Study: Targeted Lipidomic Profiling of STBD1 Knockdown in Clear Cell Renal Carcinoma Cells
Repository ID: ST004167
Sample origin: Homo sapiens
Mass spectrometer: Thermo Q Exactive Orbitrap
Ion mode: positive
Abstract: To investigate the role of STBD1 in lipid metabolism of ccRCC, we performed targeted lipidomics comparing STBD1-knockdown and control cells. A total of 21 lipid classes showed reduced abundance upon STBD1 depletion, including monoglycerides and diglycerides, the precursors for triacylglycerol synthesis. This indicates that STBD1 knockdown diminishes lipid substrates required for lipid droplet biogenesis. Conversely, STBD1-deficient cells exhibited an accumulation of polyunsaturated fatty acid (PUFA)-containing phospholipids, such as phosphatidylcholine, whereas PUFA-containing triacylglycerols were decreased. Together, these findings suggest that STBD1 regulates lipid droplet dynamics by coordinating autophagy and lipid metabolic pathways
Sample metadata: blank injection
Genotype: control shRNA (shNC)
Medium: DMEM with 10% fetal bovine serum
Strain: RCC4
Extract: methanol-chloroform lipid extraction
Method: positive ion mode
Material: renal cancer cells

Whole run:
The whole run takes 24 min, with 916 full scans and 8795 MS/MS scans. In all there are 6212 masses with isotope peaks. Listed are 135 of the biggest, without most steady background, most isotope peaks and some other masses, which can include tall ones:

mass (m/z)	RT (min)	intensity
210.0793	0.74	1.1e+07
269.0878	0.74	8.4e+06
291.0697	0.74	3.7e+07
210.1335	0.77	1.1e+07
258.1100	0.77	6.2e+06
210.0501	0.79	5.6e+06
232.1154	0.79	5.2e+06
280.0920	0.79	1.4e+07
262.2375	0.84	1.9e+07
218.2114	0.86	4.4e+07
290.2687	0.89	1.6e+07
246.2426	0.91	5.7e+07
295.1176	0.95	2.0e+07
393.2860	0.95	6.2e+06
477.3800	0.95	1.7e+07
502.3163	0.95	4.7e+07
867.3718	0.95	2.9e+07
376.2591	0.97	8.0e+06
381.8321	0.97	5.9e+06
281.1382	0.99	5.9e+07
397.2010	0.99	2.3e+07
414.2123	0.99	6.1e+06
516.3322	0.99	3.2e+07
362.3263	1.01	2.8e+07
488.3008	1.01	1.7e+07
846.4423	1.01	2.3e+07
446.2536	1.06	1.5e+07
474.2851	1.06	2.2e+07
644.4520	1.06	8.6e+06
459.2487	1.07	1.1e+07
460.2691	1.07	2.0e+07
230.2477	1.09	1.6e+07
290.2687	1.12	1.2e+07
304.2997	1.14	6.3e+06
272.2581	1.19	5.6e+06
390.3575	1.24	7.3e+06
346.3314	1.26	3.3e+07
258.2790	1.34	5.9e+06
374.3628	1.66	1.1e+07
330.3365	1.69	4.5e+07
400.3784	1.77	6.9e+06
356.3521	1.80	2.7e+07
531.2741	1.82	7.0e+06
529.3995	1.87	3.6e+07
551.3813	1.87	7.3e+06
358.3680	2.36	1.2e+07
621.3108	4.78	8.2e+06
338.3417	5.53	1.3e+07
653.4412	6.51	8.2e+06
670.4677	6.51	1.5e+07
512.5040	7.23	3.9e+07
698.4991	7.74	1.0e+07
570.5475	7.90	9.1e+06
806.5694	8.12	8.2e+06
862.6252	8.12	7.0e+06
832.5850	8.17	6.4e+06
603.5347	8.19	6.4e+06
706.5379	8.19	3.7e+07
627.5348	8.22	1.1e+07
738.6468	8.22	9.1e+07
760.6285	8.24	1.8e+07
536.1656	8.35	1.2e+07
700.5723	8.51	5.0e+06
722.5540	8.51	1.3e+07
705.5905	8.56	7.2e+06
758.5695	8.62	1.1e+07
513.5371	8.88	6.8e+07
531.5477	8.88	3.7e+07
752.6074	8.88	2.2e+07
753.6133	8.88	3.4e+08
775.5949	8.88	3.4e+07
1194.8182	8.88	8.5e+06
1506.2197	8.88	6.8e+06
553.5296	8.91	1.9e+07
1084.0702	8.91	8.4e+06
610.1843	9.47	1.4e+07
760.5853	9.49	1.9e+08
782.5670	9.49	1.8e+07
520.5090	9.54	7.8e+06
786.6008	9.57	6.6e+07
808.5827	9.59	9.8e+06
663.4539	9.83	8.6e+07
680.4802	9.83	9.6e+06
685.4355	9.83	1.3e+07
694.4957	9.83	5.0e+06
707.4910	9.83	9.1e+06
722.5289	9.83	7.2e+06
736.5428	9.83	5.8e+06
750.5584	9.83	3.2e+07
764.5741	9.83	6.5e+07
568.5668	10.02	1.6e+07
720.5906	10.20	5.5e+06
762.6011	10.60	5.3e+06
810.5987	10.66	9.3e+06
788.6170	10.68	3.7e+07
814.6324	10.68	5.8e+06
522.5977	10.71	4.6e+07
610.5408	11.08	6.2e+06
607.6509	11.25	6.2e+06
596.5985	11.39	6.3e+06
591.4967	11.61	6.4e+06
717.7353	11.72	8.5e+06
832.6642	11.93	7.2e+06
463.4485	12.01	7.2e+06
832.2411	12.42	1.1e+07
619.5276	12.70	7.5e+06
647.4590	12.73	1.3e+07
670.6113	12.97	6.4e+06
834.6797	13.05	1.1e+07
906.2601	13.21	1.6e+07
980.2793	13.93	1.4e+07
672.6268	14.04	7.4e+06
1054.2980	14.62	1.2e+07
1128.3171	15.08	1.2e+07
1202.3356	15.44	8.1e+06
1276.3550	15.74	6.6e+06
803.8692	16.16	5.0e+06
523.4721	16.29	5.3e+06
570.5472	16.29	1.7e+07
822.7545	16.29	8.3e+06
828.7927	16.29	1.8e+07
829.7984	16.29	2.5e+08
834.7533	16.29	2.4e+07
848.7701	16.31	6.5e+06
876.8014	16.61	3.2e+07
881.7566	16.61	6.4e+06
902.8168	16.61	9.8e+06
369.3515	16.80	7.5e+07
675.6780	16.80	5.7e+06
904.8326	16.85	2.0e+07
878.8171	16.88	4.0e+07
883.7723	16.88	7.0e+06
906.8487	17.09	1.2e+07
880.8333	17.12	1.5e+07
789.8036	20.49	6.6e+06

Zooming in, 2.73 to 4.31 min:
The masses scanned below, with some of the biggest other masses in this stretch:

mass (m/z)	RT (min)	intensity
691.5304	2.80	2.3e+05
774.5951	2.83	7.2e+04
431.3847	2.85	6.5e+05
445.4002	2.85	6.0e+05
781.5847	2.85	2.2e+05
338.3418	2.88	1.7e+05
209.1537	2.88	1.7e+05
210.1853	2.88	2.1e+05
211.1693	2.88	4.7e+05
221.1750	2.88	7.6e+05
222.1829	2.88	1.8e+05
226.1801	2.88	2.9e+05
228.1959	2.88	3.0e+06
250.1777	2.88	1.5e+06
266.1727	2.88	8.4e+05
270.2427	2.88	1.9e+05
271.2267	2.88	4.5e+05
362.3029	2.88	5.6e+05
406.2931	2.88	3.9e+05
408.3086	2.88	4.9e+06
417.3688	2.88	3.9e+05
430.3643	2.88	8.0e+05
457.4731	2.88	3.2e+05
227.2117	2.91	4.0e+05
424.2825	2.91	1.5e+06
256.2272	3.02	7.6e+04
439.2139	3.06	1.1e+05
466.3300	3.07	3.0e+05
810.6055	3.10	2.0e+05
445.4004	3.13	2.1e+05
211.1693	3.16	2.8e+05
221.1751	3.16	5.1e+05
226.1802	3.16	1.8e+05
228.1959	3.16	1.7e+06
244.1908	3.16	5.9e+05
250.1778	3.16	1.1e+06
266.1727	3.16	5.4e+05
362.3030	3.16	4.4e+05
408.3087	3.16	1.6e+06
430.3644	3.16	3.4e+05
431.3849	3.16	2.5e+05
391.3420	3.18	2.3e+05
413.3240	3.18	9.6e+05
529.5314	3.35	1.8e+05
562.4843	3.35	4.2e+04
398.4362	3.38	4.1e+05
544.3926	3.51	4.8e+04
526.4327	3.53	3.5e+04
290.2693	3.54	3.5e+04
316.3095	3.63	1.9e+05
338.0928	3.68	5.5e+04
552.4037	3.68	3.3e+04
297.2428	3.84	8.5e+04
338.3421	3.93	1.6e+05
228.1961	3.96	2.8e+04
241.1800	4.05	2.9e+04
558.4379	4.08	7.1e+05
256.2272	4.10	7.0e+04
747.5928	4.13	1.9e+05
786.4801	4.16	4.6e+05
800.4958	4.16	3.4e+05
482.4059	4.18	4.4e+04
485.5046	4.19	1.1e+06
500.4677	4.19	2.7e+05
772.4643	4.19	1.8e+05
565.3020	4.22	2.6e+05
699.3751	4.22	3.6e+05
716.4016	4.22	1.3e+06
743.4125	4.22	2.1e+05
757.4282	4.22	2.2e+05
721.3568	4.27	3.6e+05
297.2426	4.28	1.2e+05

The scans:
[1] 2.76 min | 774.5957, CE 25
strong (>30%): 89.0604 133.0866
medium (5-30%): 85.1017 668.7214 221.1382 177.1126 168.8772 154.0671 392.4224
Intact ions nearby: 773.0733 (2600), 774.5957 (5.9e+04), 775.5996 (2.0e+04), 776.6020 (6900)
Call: Ion C39H84NO13+, likely [M+NH4]+ of C39H80O13; structure open.
Assigned peaks:
- m/z 85.1017 C6H13+
- m/z 89.0604 C4H9O2+
- m/z 133.0866 C6H13O3+
- m/z 177.1126 C8H17O4+
Possible structures for C39H80O13 [M+NH4]+ (probability):
- CCCCCCCCCCCCCCCOCCOCCOCCOCCOCCOCCOCCOCCOCCOCCOCCOCCO (0.49)
- none of these (0.51)

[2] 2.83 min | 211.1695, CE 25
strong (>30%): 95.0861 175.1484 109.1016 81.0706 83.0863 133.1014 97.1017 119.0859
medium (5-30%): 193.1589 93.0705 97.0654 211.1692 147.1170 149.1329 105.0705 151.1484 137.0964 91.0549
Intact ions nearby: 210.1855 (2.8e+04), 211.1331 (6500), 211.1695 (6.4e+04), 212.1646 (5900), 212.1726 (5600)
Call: Ion formula C13H23O2+; adduct and structure open.
Assigned peaks:
- m/z 81.0706 C6H9+ (C7H14O2 lost)
- m/z 83.0863 C6H11+ (C7H12O2 lost)
- m/z 91.0549 C7H7+
- m/z 93.0705 C7H9+ (C6H14O2 lost)
- m/z 95.0861 C7H11+ (C6H12O2 lost)
- m/z 97.0654 C6H9O+ (C7H14O lost)
- m/z 97.1017 C7H13+ (C6H10O2 lost)
- m/z 105.0705 C8H9+
- m/z 109.1016 C8H13+ (C5H10O2 lost)
- m/z 133.1014 C10H13+
- m/z 137.0964 C9H13O+ (C4H10O lost)
- m/z 147.1170 C11H15+
- m/z 149.1329 C11H17+ (C2H6O2 lost)
- m/z 151.1484 C11H19+ (C2H4O2 lost)
- m/z 175.1484 C13H19+ (2 H2O lost)
- m/z 193.1589 C13H21O+ (H2O lost)
- m/z 211.1692 C13H23O2+ precursor

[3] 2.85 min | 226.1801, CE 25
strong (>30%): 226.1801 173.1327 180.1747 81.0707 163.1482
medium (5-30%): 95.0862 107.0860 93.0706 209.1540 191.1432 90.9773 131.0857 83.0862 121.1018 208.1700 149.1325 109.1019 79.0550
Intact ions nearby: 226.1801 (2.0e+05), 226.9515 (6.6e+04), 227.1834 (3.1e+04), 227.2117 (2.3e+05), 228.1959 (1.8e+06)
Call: Ion formula C13H24NO2+; adduct and structure open.
Assigned peaks:
- m/z 79.0550 C6H7+ (C7H17NO2 lost)
- m/z 81.0707 C6H9+ (C7H15NO2 lost)
- m/z 83.0862 C6H11+ (C7H13NO2 lost)
- m/z 93.0706 C7H9+ (C6H15NO2 lost)
- m/z 95.0862 C7H11+ (C6H13NO2 lost)
- m/z 107.0860 C8H11+ (C5H13NO2 lost)
- m/z 109.1019 C8H13+ (C5H11NO2 lost)
- m/z 121.1018 C9H13+ (C4H11NO2 lost)
- m/z 131.0857 C10H11+
- m/z 149.1325 C11H17+ (C2H7NO2 lost)
- m/z 163.1482 C12H19+ (CH5NO2 lost)
- m/z 173.1327 C13H17+ (2 H2O + NH3 lost)
- m/z 180.1747 C12H22N+ (CH2O2 lost)
- m/z 191.1432 C13H19O+ (H2O + NH3 lost)
- m/z 208.1700 C13H22NO+ (H2O lost)
- m/z 209.1540 C13H21O2+ (NH3 lost)
- m/z 226.1801 C13H24NO2+ precursor

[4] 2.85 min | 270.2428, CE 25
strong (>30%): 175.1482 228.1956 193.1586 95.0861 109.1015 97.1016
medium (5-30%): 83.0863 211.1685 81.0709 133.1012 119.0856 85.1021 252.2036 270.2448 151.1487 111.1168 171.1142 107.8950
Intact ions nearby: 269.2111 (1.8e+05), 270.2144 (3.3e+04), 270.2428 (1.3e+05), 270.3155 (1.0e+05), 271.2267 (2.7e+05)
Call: Ion formula C16H32NO2+; adduct and structure open.
Assigned peaks:
- m/z 81.0709 C6H9+ (C10H23NO2 lost)
- m/z 83.0863 C6H11+ (C10H21NO2 lost)
- m/z 85.1021 C6H13+ (C10H19NO2 lost)
- m/z 95.0861 C7H11+ (C9H21NO2 lost)
- m/z 97.1016 C7H13+ (C9H19NO2 lost)
- m/z 109.1015 C8H13+ (C8H19NO2 lost)
- m/z 111.1168 C8H15+ (C8H17NO2 lost)
- m/z 119.0856 C9H11+
- m/z 133.1012 C10H13+
- m/z 151.1487 C11H19+ (C5H13NO2 lost)
- m/z 175.1482 C13H19+
- m/z 270.2448 C16H32NO2+ precursor

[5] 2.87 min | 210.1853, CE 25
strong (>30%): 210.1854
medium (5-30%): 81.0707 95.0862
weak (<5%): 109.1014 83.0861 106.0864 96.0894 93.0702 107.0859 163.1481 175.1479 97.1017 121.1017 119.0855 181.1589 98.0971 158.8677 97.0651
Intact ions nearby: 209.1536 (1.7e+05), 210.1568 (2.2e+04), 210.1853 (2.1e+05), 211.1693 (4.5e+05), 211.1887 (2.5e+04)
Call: Ion formula C13H24NO+; adduct and structure open.
Assigned peaks:
- m/z 81.0707 C6H9+ (C7H15NO lost)
- m/z 83.0861 C6H11+ (C7H13NO lost)
- m/z 93.0702 C7H9+ (C6H15NO lost)
- m/z 95.0862 C7H11+ (C6H13NO lost)
- m/z 97.0651 C6H9O+ (C7H15N lost)
- m/z 97.1017 C7H13+ (C6H11NO lost)
- m/z 98.0971 C6H12N+ (C7H12O lost)
- m/z 107.0859 C8H11+ (C5H13NO lost)
- m/z 109.1014 C8H13+ (C5H11NO lost)
- m/z 121.1017 C9H13+ (C4H11NO lost)
- m/z 163.1481 C12H19+ (CH5NO lost)
- m/z 181.1589 C12H21O+ (CH3N lost)
- m/z 210.1854 C13H24NO+ precursor

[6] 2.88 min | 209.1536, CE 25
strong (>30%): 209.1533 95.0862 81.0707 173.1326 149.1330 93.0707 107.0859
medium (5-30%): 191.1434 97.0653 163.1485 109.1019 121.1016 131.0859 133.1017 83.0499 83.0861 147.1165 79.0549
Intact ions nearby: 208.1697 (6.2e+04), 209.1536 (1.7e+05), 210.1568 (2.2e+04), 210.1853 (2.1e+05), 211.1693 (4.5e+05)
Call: Ion formula C13H21O2+; adduct and structure open.
Assigned peaks:
- m/z 79.0549 C6H7+ (C7H14O2 lost)
- m/z 81.0707 C6H9+ (C7H12O2 lost)
- m/z 83.0499 C5H7O+ (C8H14O lost)
- m/z 83.0861 C6H11+ (C7H10O2 lost)
- m/z 93.0707 C7H9+ (C6H12O2 lost)
- m/z 95.0862 C7H11+ (C6H10O2 lost)
- m/z 97.0653 C6H9O+ (C7H12O lost)
- m/z 107.0859 C8H11+ (C5H10O2 lost)
- m/z 109.1019 C8H13+ (C5H8O2 lost)
- m/z 121.1016 C9H13+ (C4H8O2 lost)
- m/z 131.0859 C10H11+
- m/z 133.1017 C10H13+ (C3H8O2 lost)
- m/z 149.1330 C11H17+ (C2H4O2 lost)
- m/z 163.1485 C12H19+ (CH2O2 lost)
- m/z 173.1326 C13H17+ (2 H2O lost)
- m/z 191.1434 C13H19O+ (H2O lost)
- m/z 209.1533 C13H21O2+ precursor

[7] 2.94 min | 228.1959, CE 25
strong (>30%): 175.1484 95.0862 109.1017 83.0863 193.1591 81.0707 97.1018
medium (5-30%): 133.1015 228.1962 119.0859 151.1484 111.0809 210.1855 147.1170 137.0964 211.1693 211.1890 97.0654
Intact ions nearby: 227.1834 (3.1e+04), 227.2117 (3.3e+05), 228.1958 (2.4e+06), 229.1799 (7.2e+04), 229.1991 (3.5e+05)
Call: Ion formula C13H26NO2+; adduct and structure open.
Assigned peaks:
- m/z 81.0707 C6H9+ (C7H17NO2 lost)
- m/z 83.0863 C6H11+ (C7H15NO2 lost)
- m/z 95.0862 C7H11+ (C6H15NO2 lost)
- m/z 97.0654 C6H9O+ (C7H17NO lost)
- m/z 97.1018 C7H13+ (C6H13NO2 lost)
- m/z 109.1017 C8H13+ (C5H13NO2 lost)
- m/z 111.0809 C7H11O+ (C6H15NO lost)
- m/z 119.0859 C9H11+
- m/z 133.1015 C10H13+
- m/z 147.1170 C11H15+
- m/z 151.1484 C11H19+ (C2H7NO2 lost)
- m/z 175.1484 C13H19+ (2 H2O + NH3 lost)
- m/z 193.1591 C13H21O+ (H2O + NH3 lost)
- m/z 210.1855 C13H24NO+ (H2O lost)
- m/z 228.1962 C13H26NO2+ precursor

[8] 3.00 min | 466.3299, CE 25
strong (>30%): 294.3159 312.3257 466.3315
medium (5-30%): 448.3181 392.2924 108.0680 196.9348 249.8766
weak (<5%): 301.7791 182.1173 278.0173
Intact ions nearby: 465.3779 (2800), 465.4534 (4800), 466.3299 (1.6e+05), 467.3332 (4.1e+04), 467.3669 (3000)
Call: Ion formula probably C23H49NO6P+. This spectrum alone may not be enough to confirm it.

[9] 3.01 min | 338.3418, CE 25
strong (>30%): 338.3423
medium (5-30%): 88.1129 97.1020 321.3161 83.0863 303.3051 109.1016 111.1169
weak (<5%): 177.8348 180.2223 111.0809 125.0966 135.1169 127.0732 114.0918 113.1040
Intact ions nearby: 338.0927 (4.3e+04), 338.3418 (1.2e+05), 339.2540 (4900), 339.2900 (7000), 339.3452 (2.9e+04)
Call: Ion formula C22H44NO+; adduct and structure open.
Assigned peaks:
- m/z 83.0863 C6H11+
- m/z 88.1129 C5H14N+
- m/z 97.1020 C7H13+
- m/z 109.1016 C8H13+
- m/z 111.0809 C7H11O+
- m/z 111.1169 C8H15+
- m/z 114.0918 C6H12NO+
- m/z 125.0966 C8H13O+
- m/z 135.1169 C10H15+
- m/z 303.3051 C22H39+ (H2O + NH3 lost)
- m/z 321.3161 C22H41O+ (NH3 lost)
- m/z 338.3423 C22H44NO+ precursor

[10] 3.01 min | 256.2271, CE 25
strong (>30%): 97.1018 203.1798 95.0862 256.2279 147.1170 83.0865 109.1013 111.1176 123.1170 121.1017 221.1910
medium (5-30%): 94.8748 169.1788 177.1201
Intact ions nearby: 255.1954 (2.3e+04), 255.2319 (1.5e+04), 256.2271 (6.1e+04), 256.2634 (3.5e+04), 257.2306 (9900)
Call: Ion formula C15H30NO2+; adduct and structure open.
Assigned peaks:
- m/z 83.0865 C6H11+ (C9H19NO2 lost)
- m/z 95.0862 C7H11+ (C8H19NO2 lost)
- m/z 97.1018 C7H13+ (C8H17NO2 lost)
- m/z 109.1013 C8H13+ (C7H17NO2 lost)
- m/z 111.1176 C8H15+ (C7H15NO2 lost)
- m/z 121.1017 C9H13+
- m/z 123.1170 C9H15+ (C6H15NO2 lost)
- m/z 203.1798 C15H23+ (2 H2O + NH3 lost)
- m/z 221.1910 C15H25O+ (H2O + NH3 lost)
- m/z 256.2279 C15H30NO2+ precursor

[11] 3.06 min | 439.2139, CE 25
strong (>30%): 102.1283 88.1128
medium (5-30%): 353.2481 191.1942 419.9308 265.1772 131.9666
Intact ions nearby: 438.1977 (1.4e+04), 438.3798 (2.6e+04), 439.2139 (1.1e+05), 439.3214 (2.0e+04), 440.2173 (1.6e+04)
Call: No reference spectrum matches. No confident formula. Low-mass fragments fit 102.1283 C6H16N+, 88.1128 C5H14N+.

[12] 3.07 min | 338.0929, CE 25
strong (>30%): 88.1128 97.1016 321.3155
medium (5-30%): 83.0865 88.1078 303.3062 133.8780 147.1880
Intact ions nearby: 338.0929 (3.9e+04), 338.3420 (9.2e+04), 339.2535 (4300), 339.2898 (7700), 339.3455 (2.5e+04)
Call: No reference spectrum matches. No confident formula. Low-mass fragments fit 97.1016 C7H13+, 88.1128 C5H14N+, 83.0865 C6H11+. The spectrum may be mixed.

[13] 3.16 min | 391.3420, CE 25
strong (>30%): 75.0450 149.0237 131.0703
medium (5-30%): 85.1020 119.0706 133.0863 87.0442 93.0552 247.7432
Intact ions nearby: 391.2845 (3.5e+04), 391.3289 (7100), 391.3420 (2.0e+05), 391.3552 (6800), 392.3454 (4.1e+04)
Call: Ion C22H47O5+, likely [M+H]+ of C22H46O5; structure open.
Assigned peaks:
- m/z 75.0450 C3H7O2+
- m/z 85.1020 C6H13+
- m/z 87.0442 C4H7O2+
- m/z 93.0552 C3H9O3+
- m/z 119.0706 C5H11O3+
- m/z 131.0703 C6H11O3+
Possible structures for C22H46O5 [M+H]+ (probability):
- CC(C)CCCC(C)CCCC(C)CCCOCC(O)COCC(O)CO (0.24)
- 3-(3-hexadecoxy-2-hydroxypropoxy)propane-1,2-diol, CCCCCCCCCCCCCCCCOCC(O)COCC(O)CO (0.21)
- 3-(2-hexadecoxy-3-hydroxypropoxy)propane-1,2-diol, CCCCCCCCCCCCCCCCOC(CO)COCC(O)CO (0.04)
- none of these (0.51)

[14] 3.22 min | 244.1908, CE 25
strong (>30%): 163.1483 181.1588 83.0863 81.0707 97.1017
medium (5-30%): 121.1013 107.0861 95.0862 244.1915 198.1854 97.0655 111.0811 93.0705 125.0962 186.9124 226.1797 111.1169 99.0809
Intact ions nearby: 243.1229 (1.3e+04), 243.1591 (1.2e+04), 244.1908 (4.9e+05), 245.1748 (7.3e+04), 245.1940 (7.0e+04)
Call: Ion formula C13H26NO3+; adduct and structure open.
Assigned peaks:
- m/z 81.0707 C6H9+ (C7H17NO3 lost)
- m/z 83.0863 C6H11+ (C7H15NO3 lost)
- m/z 93.0705 C7H9+
- m/z 95.0862 C7H11+ (C6H15NO3 lost)
- m/z 97.0655 C6H9O+ (C7H17NO2 lost)
- m/z 97.1017 C7H13+ (C6H13NO3 lost)
- m/z 99.0809 C6H11O+ (C7H15NO2 lost)
- m/z 107.0861 C8H11+
- m/z 111.0811 C7H11O+ (C6H15NO2 lost)
- m/z 111.1169 C8H15+ (C5H11NO3 lost)
- m/z 121.1013 C9H13+
- m/z 125.0962 C8H13O+ (C5H13NO2 lost)
- m/z 163.1483 C12H19+
- m/z 181.1588 C12H21O+ (CH5NO2 lost)
- m/z 198.1854 C12H24NO+ (CH2O2 lost)
- m/z 244.1915 C13H26NO3+ precursor

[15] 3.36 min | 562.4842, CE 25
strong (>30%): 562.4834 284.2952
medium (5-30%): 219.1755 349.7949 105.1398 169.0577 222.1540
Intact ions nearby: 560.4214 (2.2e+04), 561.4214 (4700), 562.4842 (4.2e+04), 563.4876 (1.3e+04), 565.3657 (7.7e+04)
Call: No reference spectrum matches. Formula candidates: C35H64NO4+ 0.57. Under C35H64NO4+: peaks explained: 284.2952 C18H38NO+, 219.1755 C15H23O+.

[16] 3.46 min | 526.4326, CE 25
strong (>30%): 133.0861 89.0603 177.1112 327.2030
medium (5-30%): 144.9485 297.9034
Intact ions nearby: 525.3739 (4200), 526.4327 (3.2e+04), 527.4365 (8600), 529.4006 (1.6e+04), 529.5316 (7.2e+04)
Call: Ion C27H60NO8+, likely [M+NH4]+ of C27H56O8; structure open. Likely class: Organooxygen compounds.
Assigned peaks:
- m/z 327.2030 C14H31O8+ (C13H29N lost)
Possible structures for C27H56O8 [M+NH4]+ (probability):
- CCCCCCCCCCCCCOCCOCCOCCOCCOCCOCCOCCO (0.19)
- CCCCCCCCCCCC(C)OCCOCCOCCOCCOCCOCCOCCO (in silico) (0.10)
- none of these (0.71)

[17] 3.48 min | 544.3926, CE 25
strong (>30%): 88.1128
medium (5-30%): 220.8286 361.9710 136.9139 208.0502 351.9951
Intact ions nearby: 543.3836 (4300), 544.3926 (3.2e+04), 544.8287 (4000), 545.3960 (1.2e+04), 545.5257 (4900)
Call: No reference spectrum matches. Formula candidates: C28H60NNaO3PS+ 0.09. Low-mass fragments fit 88.1128 C5H14N+.

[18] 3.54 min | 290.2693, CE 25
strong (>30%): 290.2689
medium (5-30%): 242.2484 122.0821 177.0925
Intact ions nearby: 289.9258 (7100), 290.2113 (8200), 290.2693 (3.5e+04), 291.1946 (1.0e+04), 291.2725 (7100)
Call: Ion formula C16H36NO3+; adduct and structure open.
Assigned peaks:
- m/z 122.0821 C4H12NO3+ (C12H24 lost)
- m/z 242.2484 C15H32NO+ (CH4O2 lost)
- m/z 290.2689 C16H36NO3+ precursor
Possible structures for C16H32O3 [M+NH4]+ (probability):
- 16-hydroxypalmitic acid, O=C(O)CCCCCCCCCCCCCCCO (0.11)
- none of these (0.89)

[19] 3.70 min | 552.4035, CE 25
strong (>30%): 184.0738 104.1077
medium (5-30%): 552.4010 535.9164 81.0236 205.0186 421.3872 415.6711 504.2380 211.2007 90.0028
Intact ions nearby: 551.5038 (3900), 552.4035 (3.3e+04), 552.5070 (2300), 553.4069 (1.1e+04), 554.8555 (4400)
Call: [M+H]+ of LPC 20:0, C28H58NO7P (rule-based lipid annotation). The spectrum gives chain length, not branching or attachment site.
Assigned peaks:
- m/z 104.1077 C5H14NO+
- m/z 184.0738 C5H15NO4P+
- m/z 552.4010 C28H59NO7P+ precursor

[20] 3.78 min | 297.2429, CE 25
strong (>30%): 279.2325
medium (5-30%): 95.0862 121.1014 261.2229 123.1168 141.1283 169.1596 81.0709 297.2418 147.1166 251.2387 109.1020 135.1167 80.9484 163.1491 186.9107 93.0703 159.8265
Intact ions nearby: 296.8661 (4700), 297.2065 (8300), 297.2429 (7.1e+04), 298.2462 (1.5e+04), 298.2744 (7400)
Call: Ion formula C18H33O3+; adduct and structure open.
Assigned peaks:
- m/z 81.0709 C6H9+
- m/z 93.0703 C7H9+
- m/z 95.0862 C7H11+
- m/z 109.1020 C8H13+ (C10H20O3 lost)
- m/z 121.1014 C9H13+ (C9H20O3 lost)
- m/z 123.1168 C9H15+ (C9H18O3 lost)
- m/z 135.1167 C10H15+ (C8H18O3 lost)
- m/z 141.1283 C9H17O+ (C9H16O2 lost)
- m/z 147.1166 C11H15+
- m/z 163.1491 C12H19+ (C6H14O3 lost)
- m/z 169.1596 C11H21O+ (C7H12O2 lost)
- m/z 251.2387 C17H31O+ (CH2O2 lost)
- m/z 261.2229 C18H29O+ (2 H2O lost)
- m/z 279.2325 C18H31O2+ (H2O lost)
- m/z 297.2418 C18H33O3+ precursor

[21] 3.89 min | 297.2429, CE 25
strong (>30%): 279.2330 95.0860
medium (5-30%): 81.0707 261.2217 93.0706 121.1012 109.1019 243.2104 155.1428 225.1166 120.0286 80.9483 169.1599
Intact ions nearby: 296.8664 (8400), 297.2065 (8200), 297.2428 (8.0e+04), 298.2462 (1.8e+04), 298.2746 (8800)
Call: Ion formula C18H33O3+; adduct and structure open.
Assigned peaks:
- m/z 81.0707 C6H9+
- m/z 93.0706 C7H9+
- m/z 95.0860 C7H11+
- m/z 109.1019 C8H13+ (C10H20O3 lost)
- m/z 121.1012 C9H13+ (C9H20O3 lost)
- m/z 169.1599 C11H21O+ (C7H12O2 lost)
- m/z 261.2217 C18H29O+ (2 H2O lost)
- m/z 279.2330 C18H31O2+ (H2O lost)

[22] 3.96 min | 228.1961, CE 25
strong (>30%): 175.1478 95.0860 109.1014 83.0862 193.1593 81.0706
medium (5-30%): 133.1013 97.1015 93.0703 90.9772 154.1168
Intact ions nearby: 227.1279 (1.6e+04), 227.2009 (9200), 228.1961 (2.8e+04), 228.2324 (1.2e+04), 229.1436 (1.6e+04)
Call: Ion formula C13H26NO2+; adduct and structure open.
Assigned peaks:
- m/z 81.0706 C6H9+ (C7H17NO2 lost)
- m/z 83.0862 C6H11+ (C7H15NO2 lost)
- m/z 93.0703 C7H9+
- m/z 95.0860 C7H11+ (C6H15NO2 lost)
- m/z 97.1015 C7H13+ (C6H13NO2 lost)
- m/z 109.1014 C8H13+ (C5H13NO2 lost)
- m/z 133.1013 C10H13+
- m/z 193.1593 C13H21O+ (H2O + NH3 lost)

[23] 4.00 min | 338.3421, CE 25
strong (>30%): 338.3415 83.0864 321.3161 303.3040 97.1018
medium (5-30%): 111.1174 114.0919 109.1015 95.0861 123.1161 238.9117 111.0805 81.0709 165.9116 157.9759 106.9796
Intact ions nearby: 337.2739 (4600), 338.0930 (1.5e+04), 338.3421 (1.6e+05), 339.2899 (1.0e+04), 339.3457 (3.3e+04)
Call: [M+H]+ of FA 22:1 amide, C22H43NO.
Assigned peaks:
- m/z 81.0709 C6H9+
- m/z 83.0864 C6H11+
- m/z 95.0861 C7H11+
- m/z 97.1018 C7H13+
- m/z 109.1015 C8H13+
- m/z 111.0805 C7H11O+
- m/z 111.1174 C8H15+
- m/z 114.0919 C6H12NO+
- m/z 321.3161 C22H41O+ (NH3 lost)
- m/z 338.3415 C22H44NO+ precursor

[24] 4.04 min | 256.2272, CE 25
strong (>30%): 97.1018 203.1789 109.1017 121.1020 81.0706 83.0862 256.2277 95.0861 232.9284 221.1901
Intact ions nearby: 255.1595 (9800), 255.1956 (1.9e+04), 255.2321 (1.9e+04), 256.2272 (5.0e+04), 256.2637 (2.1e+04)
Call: Ion formula C15H30NO2+; adduct and structure open.
Assigned peaks:
- m/z 81.0706 C6H9+ (C9H21NO2 lost)
- m/z 83.0862 C6H11+ (C9H19NO2 lost)
- m/z 95.0861 C7H11+ (C8H19NO2 lost)
- m/z 97.1018 C7H13+ (C8H17NO2 lost)
- m/z 109.1017 C8H13+ (C7H17NO2 lost)
- m/z 121.1020 C9H13+
- m/z 221.1901 C15H25O+ (H2O + NH3 lost)
- m/z 256.2277 C15H30NO2+ precursor

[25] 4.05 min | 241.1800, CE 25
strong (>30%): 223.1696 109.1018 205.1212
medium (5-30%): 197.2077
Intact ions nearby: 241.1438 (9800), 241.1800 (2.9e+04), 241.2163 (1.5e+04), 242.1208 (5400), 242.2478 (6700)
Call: Ion formula C14H25O3+; adduct and structure open.
Assigned peaks:
- m/z 109.1018 C8H13+ (C6H12O3 lost)
- m/z 223.1696 C14H23O2+ (H2O lost)

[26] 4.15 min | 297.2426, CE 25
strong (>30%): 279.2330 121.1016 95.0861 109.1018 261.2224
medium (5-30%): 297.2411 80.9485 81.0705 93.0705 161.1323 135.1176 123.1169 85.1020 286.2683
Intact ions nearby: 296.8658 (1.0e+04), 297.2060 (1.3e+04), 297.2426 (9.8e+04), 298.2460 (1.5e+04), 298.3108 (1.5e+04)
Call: Ion formula C18H33O3+; adduct and structure open.
Assigned peaks:
- m/z 81.0705 C6H9+
- m/z 85.1020 C6H13+
- m/z 93.0705 C7H9+
- m/z 95.0861 C7H11+
- m/z 109.1018 C8H13+ (C10H20O3 lost)
- m/z 121.1016 C9H13+ (C9H20O3 lost)
- m/z 123.1169 C9H15+ (C9H18O3 lost)
- m/z 135.1176 C10H15+ (C8H18O3 lost)
- m/z 161.1323 C12H17+
- m/z 261.2224 C18H29O+ (2 H2O lost)
- m/z 279.2330 C18H31O2+ (H2O lost)
- m/z 297.2411 C18H33O3+ precursor

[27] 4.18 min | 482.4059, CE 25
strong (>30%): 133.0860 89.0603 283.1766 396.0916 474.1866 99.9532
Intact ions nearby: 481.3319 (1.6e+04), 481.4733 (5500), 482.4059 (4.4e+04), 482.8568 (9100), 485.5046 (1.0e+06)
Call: Ion C25H56NO7+, likely [M+NH4]+ of C25H52O7; structure open.
Assigned peaks:
- m/z 283.1766 C12H27O7+ (C13H29N lost)

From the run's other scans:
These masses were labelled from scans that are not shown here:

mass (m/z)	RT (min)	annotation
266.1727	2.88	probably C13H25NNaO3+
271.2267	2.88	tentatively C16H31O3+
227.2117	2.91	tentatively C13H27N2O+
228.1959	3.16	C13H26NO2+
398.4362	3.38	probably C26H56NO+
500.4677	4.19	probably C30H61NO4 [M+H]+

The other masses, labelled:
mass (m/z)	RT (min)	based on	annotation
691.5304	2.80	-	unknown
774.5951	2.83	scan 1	probably C39H80O13 [M+NH4]+
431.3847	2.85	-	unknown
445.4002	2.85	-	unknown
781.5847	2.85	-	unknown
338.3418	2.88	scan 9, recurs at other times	C22H44NO+ (perhaps background, or a peak's tail)
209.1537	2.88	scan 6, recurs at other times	C13H21O2+ (perhaps background, or a peak's tail)
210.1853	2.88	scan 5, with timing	probably [M+H-H2O]+ of the molecule that gives 228.1959 (C13H25NO2)
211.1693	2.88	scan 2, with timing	probably [M+H-NH3]+ of the molecule that gives 228.1959 (C13H25NO2)
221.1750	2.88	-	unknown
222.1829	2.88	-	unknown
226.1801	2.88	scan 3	C13H24NO2+
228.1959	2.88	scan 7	C13H26NO2+, which with 250.1777, 210.1853 and 211.1693 fits [M+H]+ of C13H25NO2
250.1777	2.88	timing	probably [M+Na]+ of the molecule that gives 228.1959 (C13H25NO2)
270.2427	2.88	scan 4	C16H32NO2+
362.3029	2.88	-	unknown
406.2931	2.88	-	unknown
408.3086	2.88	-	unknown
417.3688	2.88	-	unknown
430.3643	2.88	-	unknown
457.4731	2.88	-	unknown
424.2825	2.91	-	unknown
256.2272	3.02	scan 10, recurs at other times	C15H30NO2+ (perhaps background, or a peak's tail)
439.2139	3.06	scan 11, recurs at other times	unknown (perhaps background, or a peak's tail)
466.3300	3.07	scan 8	tentatively C23H49NO6P+
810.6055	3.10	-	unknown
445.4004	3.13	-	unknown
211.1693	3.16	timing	probably [M+H-NH3]+ of the molecule that gives 228.1959 (C13H25NO2)
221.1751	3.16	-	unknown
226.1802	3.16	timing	probably [M+H-H2O]+ of the molecule that gives 244.1908 (C13H25NO3)
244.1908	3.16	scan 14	C13H26NO3+, which with 266.1727 and 226.1802 fits [M+H]+ of C13H25NO3
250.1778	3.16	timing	probably [M+Na]+ of the molecule that gives 228.1959 (C13H25NO2)
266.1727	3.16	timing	probably [M+Na]+ of the molecule that gives 244.1908 (C13H25NO3)
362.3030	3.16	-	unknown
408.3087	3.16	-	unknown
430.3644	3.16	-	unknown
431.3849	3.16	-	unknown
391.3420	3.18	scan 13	probably C22H46O5 [M+H]+
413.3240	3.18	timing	probably [M+Na]+ of the molecule that gives 391.3420 (C22H46O5)
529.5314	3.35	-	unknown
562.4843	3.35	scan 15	unknown
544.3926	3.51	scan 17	unknown
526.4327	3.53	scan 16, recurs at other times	probably C27H56O8 [M+NH4]+ (perhaps background, or a peak's tail)
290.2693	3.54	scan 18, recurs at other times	C16H36NO3+ (perhaps background, or a peak's tail)
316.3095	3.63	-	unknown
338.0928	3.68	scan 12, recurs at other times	unknown (perhaps background, or a peak's tail)
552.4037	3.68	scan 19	LPC 20:0, C28H58NO7P [M+H]+
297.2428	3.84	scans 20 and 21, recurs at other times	C18H33O3+ (perhaps background, or a peak's tail)
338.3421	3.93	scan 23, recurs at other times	FA 22:1 amide, C22H43NO [M+H]+, usually a lab contaminant (perhaps background, or a peak's tail)
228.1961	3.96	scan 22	C13H26NO2+
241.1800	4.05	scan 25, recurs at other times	C14H25O3+ (perhaps background, or a peak's tail)
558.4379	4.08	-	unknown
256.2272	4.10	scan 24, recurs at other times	C15H30NO2+ (perhaps background, or a peak's tail)
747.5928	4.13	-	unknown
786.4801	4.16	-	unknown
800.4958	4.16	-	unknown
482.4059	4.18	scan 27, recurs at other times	probably C25H52O7 [M+NH4]+ (perhaps background, or a peak's tail)
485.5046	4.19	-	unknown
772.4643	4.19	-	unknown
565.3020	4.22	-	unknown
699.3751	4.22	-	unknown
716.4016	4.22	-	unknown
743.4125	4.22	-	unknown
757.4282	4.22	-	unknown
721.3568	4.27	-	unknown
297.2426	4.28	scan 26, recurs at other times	C18H33O3+ (perhaps background, or a peak's tail)

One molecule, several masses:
- At 2.88 min, 4 masses probably come from one molecule, C13H25NO2: 228.1959 [M+H]+, 250.1777 [M+Na]+, 210.1853 [M+H-H2O]+ and 211.1693 [M+H-NH3]+.
- At 3.16 min, 3 masses probably come from one molecule, C13H25NO3: 244.1908 [M+H]+, 266.1727 [M+Na]+ and 226.1802 [M+H-H2O]+.
- At 3.16 min, 3 masses probably come from one molecule, C13H25NO2: 228.1959 [M+H]+, 250.1778 [M+Na]+ and 211.1693 [M+H-NH3]+.
- At 3.18 min, 2 masses probably come from one molecule, C22H46O5: 391.3420 [M+H]+ and 413.3240 [M+Na]+.